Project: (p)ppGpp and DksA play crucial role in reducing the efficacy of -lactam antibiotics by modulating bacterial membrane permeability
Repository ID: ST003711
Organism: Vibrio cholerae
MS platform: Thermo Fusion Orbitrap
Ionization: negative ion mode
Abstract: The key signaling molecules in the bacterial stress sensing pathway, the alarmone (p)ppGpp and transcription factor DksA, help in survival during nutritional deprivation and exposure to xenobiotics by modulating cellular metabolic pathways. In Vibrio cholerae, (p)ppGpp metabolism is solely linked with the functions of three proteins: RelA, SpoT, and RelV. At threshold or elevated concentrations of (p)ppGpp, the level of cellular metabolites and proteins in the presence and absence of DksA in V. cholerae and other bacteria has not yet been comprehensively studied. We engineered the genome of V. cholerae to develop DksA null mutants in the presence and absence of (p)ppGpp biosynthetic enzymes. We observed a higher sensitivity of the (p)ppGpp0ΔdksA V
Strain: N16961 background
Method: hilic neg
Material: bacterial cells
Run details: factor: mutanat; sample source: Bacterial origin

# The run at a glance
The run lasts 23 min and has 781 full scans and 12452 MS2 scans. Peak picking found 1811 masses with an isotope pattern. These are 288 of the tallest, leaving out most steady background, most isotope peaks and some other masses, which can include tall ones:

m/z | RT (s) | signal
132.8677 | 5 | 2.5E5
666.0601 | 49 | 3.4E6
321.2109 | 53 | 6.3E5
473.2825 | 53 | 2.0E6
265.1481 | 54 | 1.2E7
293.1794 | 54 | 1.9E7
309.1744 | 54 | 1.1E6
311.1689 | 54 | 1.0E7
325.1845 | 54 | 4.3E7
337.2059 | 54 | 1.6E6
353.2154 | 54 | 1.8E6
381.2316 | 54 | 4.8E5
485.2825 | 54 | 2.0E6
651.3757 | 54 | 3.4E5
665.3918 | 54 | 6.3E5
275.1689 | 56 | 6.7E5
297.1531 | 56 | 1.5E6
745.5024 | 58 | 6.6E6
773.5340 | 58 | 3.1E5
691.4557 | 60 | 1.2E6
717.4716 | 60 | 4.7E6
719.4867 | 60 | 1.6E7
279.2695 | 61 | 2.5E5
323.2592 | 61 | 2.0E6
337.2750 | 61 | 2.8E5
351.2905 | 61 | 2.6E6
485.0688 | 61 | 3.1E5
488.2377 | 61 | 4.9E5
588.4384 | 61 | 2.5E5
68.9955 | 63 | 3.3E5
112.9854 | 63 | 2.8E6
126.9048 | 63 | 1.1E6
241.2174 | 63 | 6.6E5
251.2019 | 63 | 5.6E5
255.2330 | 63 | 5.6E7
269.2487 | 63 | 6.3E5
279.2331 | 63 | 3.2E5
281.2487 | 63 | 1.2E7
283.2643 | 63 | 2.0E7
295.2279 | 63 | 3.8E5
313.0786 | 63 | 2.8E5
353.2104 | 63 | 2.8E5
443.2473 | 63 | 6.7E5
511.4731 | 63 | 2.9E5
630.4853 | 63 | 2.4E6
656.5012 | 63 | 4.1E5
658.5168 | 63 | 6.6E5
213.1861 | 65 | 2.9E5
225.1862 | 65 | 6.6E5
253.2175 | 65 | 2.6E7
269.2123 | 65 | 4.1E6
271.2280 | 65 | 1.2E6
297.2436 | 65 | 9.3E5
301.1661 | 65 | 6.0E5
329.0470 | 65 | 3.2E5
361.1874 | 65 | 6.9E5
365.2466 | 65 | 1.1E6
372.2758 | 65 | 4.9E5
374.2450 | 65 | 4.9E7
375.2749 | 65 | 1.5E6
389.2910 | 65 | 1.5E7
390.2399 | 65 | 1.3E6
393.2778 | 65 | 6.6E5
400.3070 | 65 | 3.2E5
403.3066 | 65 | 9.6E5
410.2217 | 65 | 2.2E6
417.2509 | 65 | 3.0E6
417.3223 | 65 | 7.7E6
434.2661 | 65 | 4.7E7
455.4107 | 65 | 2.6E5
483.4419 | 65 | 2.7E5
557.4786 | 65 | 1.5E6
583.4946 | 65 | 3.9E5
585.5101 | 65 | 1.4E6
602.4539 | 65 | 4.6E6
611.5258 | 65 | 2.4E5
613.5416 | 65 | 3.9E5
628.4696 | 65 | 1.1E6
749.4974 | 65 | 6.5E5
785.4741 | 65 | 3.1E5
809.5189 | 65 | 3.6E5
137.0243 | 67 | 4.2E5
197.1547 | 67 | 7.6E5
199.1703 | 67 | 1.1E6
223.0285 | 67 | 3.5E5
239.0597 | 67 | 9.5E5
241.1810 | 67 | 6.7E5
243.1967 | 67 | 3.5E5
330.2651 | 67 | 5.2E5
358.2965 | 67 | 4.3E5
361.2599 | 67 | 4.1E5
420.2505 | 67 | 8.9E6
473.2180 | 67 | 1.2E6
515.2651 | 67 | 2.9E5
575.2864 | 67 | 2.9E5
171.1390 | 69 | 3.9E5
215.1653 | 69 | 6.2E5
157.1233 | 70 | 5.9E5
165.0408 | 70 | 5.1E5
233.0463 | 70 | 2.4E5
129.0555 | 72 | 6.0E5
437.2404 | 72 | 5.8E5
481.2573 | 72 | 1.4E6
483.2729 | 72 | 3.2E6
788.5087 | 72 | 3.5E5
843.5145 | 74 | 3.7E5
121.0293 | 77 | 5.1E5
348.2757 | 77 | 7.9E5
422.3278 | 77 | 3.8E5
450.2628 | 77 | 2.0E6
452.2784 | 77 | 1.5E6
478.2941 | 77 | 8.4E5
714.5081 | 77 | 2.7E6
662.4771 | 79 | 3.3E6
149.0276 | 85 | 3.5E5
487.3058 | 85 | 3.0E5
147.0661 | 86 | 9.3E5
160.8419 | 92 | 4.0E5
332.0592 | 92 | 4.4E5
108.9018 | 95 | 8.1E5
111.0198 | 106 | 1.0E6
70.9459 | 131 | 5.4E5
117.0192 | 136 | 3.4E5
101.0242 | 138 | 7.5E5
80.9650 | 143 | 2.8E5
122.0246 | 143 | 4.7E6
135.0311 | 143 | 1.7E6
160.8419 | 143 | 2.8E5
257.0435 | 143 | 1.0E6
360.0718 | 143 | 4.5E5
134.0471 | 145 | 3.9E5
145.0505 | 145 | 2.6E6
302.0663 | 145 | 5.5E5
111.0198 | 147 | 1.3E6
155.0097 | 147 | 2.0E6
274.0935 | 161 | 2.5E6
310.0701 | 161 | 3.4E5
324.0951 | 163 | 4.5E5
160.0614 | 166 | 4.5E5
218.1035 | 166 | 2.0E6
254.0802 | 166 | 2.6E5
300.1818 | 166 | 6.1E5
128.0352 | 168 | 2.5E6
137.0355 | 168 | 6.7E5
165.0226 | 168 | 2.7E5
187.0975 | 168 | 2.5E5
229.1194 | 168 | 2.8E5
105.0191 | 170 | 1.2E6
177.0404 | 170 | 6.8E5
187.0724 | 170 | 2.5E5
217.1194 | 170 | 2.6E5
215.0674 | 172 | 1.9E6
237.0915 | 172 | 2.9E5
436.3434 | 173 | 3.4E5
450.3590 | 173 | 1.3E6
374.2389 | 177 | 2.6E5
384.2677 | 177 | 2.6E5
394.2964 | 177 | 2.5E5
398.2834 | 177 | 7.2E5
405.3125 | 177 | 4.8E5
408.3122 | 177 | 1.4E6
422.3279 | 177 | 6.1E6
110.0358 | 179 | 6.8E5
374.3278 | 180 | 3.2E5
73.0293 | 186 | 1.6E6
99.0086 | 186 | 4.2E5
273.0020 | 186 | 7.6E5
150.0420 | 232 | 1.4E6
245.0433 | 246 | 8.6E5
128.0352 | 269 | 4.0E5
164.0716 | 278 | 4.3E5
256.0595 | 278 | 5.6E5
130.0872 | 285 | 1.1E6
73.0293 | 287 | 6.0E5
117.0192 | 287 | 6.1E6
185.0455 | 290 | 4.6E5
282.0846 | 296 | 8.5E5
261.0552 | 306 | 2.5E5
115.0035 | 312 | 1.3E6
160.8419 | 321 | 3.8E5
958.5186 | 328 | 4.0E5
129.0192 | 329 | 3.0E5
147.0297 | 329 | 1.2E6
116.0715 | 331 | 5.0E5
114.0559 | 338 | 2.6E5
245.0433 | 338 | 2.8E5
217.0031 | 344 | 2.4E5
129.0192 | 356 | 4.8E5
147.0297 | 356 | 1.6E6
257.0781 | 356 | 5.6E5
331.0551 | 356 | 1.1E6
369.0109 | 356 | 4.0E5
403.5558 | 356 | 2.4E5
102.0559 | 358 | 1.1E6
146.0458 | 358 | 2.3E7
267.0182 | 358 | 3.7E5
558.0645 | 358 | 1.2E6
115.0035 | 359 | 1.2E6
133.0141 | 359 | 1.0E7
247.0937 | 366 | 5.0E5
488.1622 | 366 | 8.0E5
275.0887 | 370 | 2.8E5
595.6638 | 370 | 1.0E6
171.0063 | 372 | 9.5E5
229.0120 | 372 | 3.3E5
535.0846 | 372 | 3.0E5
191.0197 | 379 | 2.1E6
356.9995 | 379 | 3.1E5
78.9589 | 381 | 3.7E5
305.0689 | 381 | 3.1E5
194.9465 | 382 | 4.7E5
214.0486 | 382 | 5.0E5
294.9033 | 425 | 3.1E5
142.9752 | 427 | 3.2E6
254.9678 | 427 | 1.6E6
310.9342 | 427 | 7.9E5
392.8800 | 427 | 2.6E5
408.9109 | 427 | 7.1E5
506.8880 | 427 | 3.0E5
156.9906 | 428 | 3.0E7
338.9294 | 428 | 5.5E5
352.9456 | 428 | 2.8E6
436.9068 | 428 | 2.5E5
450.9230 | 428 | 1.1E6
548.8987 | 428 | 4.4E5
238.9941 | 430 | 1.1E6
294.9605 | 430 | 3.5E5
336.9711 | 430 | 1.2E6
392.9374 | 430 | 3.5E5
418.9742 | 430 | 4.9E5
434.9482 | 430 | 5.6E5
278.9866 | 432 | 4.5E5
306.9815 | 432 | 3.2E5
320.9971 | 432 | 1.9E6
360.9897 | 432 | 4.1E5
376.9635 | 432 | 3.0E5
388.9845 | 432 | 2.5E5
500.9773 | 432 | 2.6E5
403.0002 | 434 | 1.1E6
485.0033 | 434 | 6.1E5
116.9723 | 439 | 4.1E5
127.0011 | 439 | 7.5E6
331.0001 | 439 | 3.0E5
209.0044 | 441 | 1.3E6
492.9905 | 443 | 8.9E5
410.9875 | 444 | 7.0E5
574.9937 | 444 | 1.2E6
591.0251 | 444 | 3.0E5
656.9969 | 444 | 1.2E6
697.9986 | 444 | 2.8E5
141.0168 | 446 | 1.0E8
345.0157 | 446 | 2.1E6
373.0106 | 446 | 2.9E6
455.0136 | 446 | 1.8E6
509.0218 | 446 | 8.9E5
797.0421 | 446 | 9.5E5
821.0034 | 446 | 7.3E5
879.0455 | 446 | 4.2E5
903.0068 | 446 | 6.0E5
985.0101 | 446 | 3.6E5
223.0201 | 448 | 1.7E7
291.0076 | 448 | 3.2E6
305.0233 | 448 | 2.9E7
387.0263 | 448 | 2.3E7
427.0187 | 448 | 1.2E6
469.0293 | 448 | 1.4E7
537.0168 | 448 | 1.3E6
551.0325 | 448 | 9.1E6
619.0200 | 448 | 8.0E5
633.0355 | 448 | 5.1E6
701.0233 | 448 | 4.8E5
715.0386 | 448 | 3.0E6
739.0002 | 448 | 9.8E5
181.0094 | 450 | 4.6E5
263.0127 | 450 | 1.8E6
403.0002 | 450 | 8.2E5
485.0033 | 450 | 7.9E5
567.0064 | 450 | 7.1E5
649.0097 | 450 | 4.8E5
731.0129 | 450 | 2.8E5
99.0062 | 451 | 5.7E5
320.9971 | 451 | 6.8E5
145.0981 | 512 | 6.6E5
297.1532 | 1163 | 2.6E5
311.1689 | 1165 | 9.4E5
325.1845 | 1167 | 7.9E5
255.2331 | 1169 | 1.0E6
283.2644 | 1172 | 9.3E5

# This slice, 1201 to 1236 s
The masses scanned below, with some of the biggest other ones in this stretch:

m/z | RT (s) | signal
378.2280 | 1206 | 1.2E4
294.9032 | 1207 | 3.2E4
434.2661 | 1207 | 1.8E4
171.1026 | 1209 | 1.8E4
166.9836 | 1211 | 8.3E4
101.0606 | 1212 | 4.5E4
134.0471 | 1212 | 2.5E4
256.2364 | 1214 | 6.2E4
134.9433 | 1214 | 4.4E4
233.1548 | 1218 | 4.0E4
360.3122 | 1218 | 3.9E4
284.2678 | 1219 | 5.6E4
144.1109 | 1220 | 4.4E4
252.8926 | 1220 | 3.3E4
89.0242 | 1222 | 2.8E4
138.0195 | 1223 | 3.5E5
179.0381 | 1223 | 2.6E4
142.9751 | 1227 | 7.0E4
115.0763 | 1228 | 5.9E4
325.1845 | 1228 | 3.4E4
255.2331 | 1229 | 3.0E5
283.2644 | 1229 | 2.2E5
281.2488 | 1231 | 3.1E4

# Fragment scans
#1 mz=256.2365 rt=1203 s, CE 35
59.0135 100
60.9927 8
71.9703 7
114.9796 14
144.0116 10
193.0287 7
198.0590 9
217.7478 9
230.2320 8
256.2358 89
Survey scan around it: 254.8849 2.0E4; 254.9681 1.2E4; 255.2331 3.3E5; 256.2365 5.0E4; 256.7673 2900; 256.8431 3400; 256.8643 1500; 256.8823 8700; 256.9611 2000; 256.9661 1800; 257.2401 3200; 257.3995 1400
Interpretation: Likely formula C16H32O2 ([M-H]-, ion C16H31O2-). The selected precursor is its M+1 isotope peak. (p = 0.74)

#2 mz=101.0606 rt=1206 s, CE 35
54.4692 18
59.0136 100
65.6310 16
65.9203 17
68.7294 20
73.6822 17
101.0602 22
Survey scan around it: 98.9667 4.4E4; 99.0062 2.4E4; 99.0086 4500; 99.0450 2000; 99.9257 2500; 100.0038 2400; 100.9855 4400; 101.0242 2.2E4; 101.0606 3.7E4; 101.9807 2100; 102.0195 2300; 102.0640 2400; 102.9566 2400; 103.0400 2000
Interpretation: Likely formula C5H10O2 ([M-H]-, ion C5H9O2-). A better scan would help confirm this. (p = 0.72).
Ranked candidates for C5H10O2 [M-H]-:
Propyl acetate, CCCOC(C)=O, p=14%
Isopropyl acetate, CC(=O)OC(C)C, p=7%
Methyl butyrate, CCCC(=O)OC, p=4%
Tetrahydrofurfuryl alcohol, OCC1CCCO1, p=4%
other, p=71%
Annotated peaks:
m/z 59.0136 C2H3O2- (C3H6 lost)
m/z 101.0602 precursor

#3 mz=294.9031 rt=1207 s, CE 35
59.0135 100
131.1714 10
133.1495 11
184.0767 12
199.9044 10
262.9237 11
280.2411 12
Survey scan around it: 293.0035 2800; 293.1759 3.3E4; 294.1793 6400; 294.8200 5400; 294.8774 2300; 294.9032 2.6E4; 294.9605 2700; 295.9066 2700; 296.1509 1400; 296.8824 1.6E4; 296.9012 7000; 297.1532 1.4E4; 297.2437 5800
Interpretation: Likely salt cluster ion: C4H6O8ClK2-. A better scan would help confirm this. (p = 0.95)

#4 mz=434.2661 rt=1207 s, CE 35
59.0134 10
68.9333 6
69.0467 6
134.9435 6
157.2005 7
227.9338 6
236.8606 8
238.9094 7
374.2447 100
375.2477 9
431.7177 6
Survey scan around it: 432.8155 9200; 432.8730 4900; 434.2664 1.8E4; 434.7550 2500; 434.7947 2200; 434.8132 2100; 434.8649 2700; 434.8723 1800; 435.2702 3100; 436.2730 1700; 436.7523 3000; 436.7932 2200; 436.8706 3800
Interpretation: Neutral losses: C2H4O2 to 374.2447. Candidate ion formulas, none certain: C23H36N3O5- 0.17. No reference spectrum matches.

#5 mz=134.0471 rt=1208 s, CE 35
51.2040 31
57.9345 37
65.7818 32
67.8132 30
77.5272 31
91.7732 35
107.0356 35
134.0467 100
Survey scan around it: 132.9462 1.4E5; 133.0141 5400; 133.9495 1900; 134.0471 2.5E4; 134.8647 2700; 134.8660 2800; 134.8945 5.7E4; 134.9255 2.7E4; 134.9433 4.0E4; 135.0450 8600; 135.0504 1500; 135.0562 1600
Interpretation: The ion is C5H4N5-. A better scan would help confirm this. Some main peaks are unassigned, so the spectrum may be mixed.

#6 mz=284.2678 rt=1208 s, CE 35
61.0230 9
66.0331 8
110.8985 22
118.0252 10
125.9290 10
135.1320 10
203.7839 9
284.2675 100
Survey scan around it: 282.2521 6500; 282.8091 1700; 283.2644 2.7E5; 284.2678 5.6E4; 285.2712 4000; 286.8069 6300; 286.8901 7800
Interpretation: Tentative composition C18H35O2-. The selected precursor is its M+1 isotope peak.

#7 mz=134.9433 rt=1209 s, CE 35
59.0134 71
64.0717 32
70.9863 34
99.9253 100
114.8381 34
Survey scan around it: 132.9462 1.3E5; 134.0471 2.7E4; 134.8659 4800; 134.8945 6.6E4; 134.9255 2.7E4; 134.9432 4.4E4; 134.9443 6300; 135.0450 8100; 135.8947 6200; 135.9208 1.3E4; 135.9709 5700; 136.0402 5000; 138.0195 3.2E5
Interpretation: Likely inorganic or metal-containing ion. (p = 0.65) The spectrum may be mixed.

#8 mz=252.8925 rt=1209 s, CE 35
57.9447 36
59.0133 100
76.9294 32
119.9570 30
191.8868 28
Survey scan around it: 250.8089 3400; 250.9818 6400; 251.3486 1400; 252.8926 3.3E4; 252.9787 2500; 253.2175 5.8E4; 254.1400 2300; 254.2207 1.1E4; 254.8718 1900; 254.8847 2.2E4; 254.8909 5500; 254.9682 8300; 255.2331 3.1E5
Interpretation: Likely inorganic or metal-containing ion. (p = 0.65) The spectrum may be mixed.

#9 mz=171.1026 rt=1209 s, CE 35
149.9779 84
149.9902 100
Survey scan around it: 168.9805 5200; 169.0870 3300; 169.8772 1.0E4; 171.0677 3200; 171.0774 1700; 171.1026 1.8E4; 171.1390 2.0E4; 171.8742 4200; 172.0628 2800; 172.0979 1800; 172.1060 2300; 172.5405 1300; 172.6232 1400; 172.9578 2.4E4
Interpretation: Tentative composition C9H15O3-. A better scan would help confirm this. Some main peaks are unassigned, so the spectrum may be mixed. The spectrum may be mixed.

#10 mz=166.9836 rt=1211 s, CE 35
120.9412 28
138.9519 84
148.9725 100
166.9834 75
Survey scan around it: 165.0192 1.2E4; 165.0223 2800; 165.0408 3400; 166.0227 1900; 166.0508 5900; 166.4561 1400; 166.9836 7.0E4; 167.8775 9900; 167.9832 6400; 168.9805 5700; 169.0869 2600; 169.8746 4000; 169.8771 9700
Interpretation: Likely inorganic or metal-containing ion. A better scan would help confirm this. (p = 0.78)

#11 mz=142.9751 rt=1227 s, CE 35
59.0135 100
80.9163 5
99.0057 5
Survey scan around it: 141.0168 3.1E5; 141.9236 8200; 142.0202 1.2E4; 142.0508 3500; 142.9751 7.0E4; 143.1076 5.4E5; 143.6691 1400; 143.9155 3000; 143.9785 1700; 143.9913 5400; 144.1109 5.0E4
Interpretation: Tentative composition C2H4ClO5-. This ion alone may not settle the call. (p = 0.67) The spectrum may be mixed.

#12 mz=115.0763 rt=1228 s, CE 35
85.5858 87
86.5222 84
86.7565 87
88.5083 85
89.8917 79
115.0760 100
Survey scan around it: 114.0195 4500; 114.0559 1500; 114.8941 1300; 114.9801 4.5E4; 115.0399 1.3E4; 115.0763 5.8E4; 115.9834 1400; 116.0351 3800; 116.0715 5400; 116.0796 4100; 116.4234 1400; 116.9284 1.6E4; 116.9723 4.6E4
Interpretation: Tentative composition C6H11O2-. A better scan would help confirm this. Some main peaks are unassigned, so the spectrum may be mixed. The spectrum may be mixed.

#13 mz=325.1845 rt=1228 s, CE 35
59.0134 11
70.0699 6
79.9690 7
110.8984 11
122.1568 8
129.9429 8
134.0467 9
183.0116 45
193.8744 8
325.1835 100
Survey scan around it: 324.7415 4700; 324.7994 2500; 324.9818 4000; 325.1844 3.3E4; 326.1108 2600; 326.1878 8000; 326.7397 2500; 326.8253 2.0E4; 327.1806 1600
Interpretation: The ion is C18H29O3S-. A better scan would help confirm this.

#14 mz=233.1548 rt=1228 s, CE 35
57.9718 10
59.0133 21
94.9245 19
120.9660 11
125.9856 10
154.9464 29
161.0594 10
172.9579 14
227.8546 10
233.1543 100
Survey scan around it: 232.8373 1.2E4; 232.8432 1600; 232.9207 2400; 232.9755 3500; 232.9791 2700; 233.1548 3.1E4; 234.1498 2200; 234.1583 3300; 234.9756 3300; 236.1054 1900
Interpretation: Tentative composition C15H21O2-. A better scan would help confirm this.

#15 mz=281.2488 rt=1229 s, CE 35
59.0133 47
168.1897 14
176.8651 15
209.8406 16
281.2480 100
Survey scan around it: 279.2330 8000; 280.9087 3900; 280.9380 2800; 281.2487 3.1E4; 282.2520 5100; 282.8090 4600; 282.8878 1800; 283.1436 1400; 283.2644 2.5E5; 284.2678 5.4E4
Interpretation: Tentative composition C18H33O2-. (p = 0.80).
Annotated peaks:
m/z 59.0133 C2H3O2-
m/z 281.2480 precursor

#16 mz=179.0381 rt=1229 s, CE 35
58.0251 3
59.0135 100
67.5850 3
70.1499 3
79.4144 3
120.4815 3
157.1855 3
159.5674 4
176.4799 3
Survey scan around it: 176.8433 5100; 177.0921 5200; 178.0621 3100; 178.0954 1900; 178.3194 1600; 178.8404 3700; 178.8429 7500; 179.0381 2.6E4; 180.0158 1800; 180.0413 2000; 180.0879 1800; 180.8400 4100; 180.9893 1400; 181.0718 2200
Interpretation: Likely formula C6H12O4S ([M-H]-, ion C6H11O4S-). A better scan would help confirm this. (p = 0.83).
Annotated peaks:
m/z 59.0135 C2H3O2- (C4H8O2S lost)

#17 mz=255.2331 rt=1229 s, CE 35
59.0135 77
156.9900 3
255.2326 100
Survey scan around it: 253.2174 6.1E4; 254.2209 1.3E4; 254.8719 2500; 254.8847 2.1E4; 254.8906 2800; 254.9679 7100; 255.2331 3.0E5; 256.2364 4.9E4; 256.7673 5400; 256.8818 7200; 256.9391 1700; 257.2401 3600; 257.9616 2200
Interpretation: Likely formula C16H32O2 ([M-H]-, ion C16H31O2-). (p = 0.79).
Ranked candidates for C16H32O2 [M-H]-:
Palmitic acid, CCCCCCCCCCCCCCCC(=O)O, p=35%
Tetradecyl acetate, CCCCCCCCCCCCCCOC(C)=O, p=11%
other, p=54%
Annotated peaks:
m/z 59.0135 C2H3O2- (C14H28 lost)
m/z 255.2326 precursor

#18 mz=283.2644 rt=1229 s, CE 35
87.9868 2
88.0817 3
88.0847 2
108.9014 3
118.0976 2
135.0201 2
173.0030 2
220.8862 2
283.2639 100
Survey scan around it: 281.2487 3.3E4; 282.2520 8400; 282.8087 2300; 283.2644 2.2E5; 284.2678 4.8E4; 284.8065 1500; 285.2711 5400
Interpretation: Tentative composition C18H35O2-.

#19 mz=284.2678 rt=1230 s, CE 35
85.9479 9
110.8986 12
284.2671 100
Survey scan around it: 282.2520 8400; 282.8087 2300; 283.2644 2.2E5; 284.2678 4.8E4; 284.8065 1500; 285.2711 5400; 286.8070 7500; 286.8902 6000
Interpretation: Tentative composition C18H35O2-. The selected precursor is its M+1 isotope peak.

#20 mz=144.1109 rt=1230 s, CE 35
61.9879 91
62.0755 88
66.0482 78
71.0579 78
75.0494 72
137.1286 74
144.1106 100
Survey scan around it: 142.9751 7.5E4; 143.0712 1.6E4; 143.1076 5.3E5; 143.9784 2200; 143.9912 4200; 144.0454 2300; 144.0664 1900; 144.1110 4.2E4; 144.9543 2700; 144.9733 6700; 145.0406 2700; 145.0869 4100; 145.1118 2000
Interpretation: Tentative composition C8H15O2-. The selected precursor is its M+1 isotope peak.

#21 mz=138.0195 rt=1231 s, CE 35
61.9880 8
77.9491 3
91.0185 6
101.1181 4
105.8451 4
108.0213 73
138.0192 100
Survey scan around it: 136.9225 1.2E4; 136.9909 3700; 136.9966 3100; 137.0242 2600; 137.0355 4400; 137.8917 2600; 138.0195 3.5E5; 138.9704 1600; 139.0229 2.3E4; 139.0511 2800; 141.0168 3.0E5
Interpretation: The ion is C6H4NO3-.

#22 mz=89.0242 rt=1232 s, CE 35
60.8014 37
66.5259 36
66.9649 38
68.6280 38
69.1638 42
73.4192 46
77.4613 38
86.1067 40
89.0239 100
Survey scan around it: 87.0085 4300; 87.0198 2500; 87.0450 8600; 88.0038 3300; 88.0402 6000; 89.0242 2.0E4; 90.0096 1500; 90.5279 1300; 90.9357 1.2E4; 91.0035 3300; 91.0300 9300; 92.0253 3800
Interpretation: The ion is C3H5O3-. Possibly formed in the source. Some main peaks are unassigned, so the spectrum may be mixed.

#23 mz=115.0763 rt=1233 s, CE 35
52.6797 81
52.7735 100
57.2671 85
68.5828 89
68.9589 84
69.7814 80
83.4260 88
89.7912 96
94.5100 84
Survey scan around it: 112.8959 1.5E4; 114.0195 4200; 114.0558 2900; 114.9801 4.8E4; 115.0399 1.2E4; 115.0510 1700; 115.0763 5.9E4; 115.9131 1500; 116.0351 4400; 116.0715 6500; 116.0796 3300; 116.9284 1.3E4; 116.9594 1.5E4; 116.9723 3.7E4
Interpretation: Tentative composition C6H11O2-. A better scan would help confirm this. Some main peaks are unassigned, so the spectrum may be mixed. The spectrum may be mixed.

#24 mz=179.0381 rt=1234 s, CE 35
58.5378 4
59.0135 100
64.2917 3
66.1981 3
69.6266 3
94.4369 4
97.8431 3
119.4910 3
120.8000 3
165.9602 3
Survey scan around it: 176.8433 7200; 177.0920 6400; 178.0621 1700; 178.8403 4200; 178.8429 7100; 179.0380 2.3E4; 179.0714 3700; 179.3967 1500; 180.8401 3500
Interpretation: Likely formula C6H12O4S ([M-H]-, ion C6H11O4S-). A better scan would help confirm this. (p = 0.83).
Annotated peaks:
m/z 59.0135 C2H3O2- (C4H8O2S lost)

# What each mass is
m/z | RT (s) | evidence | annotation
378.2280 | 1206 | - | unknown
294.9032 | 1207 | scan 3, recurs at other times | probably a salt cluster ion (perhaps background, or a peak's tail)
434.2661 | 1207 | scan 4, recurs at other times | unknown (perhaps background, or a peak's tail)
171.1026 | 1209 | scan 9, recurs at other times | tentatively C9H15O3- (the spectrum may be mixed) (perhaps background, or a peak's tail)
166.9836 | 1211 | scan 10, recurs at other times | probably an inorganic or metal-containing ion (perhaps background, or a peak's tail)
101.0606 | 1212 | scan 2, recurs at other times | probably C5H10O2 [M-H]- (perhaps background, or a peak's tail)
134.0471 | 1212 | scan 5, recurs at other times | probably C5H4N5- (the spectrum may be mixed) (perhaps background, or a peak's tail)
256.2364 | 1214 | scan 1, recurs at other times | perhaps an isotope peak of C16H31O2- (perhaps background, or a peak's tail)
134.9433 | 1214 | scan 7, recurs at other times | probably an inorganic or metal-containing ion (perhaps background, or a peak's tail)
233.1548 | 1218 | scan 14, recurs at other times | tentatively C15H21O2- (perhaps background, or a peak's tail)
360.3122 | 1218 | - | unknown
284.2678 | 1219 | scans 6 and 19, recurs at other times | perhaps an isotope peak of C18H35O2- (perhaps background, or a peak's tail)
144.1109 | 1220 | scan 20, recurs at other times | perhaps an isotope peak of C8H15O2- (perhaps background, or a peak's tail)
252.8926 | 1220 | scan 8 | probably an inorganic or metal-containing ion
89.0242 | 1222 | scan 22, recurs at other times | probably C3H5O3- (the spectrum may be mixed) (perhaps background, or a peak's tail)
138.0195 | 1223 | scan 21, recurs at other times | probably C6H4NO3- (perhaps background, or a peak's tail)
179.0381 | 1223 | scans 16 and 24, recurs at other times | probably C6H12O4S [M-H]- (perhaps background, or a peak's tail)
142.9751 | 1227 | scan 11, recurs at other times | tentatively C2H4ClO5- (the spectrum may be mixed) (perhaps background, or a peak's tail)
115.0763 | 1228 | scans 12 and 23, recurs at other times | tentatively C6H11O2- (the spectrum may be mixed) (perhaps background, or a peak's tail)
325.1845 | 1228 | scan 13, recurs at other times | probably C18H29O3S- (perhaps background, or a peak's tail)
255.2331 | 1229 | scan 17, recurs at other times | probably C16H32O2 [M-H]- (perhaps background, or a peak's tail)
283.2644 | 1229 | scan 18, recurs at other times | tentatively C18H35O2- (perhaps background, or a peak's tail)
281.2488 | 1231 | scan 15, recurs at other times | tentatively C18H33O2- (perhaps background, or a peak's tail)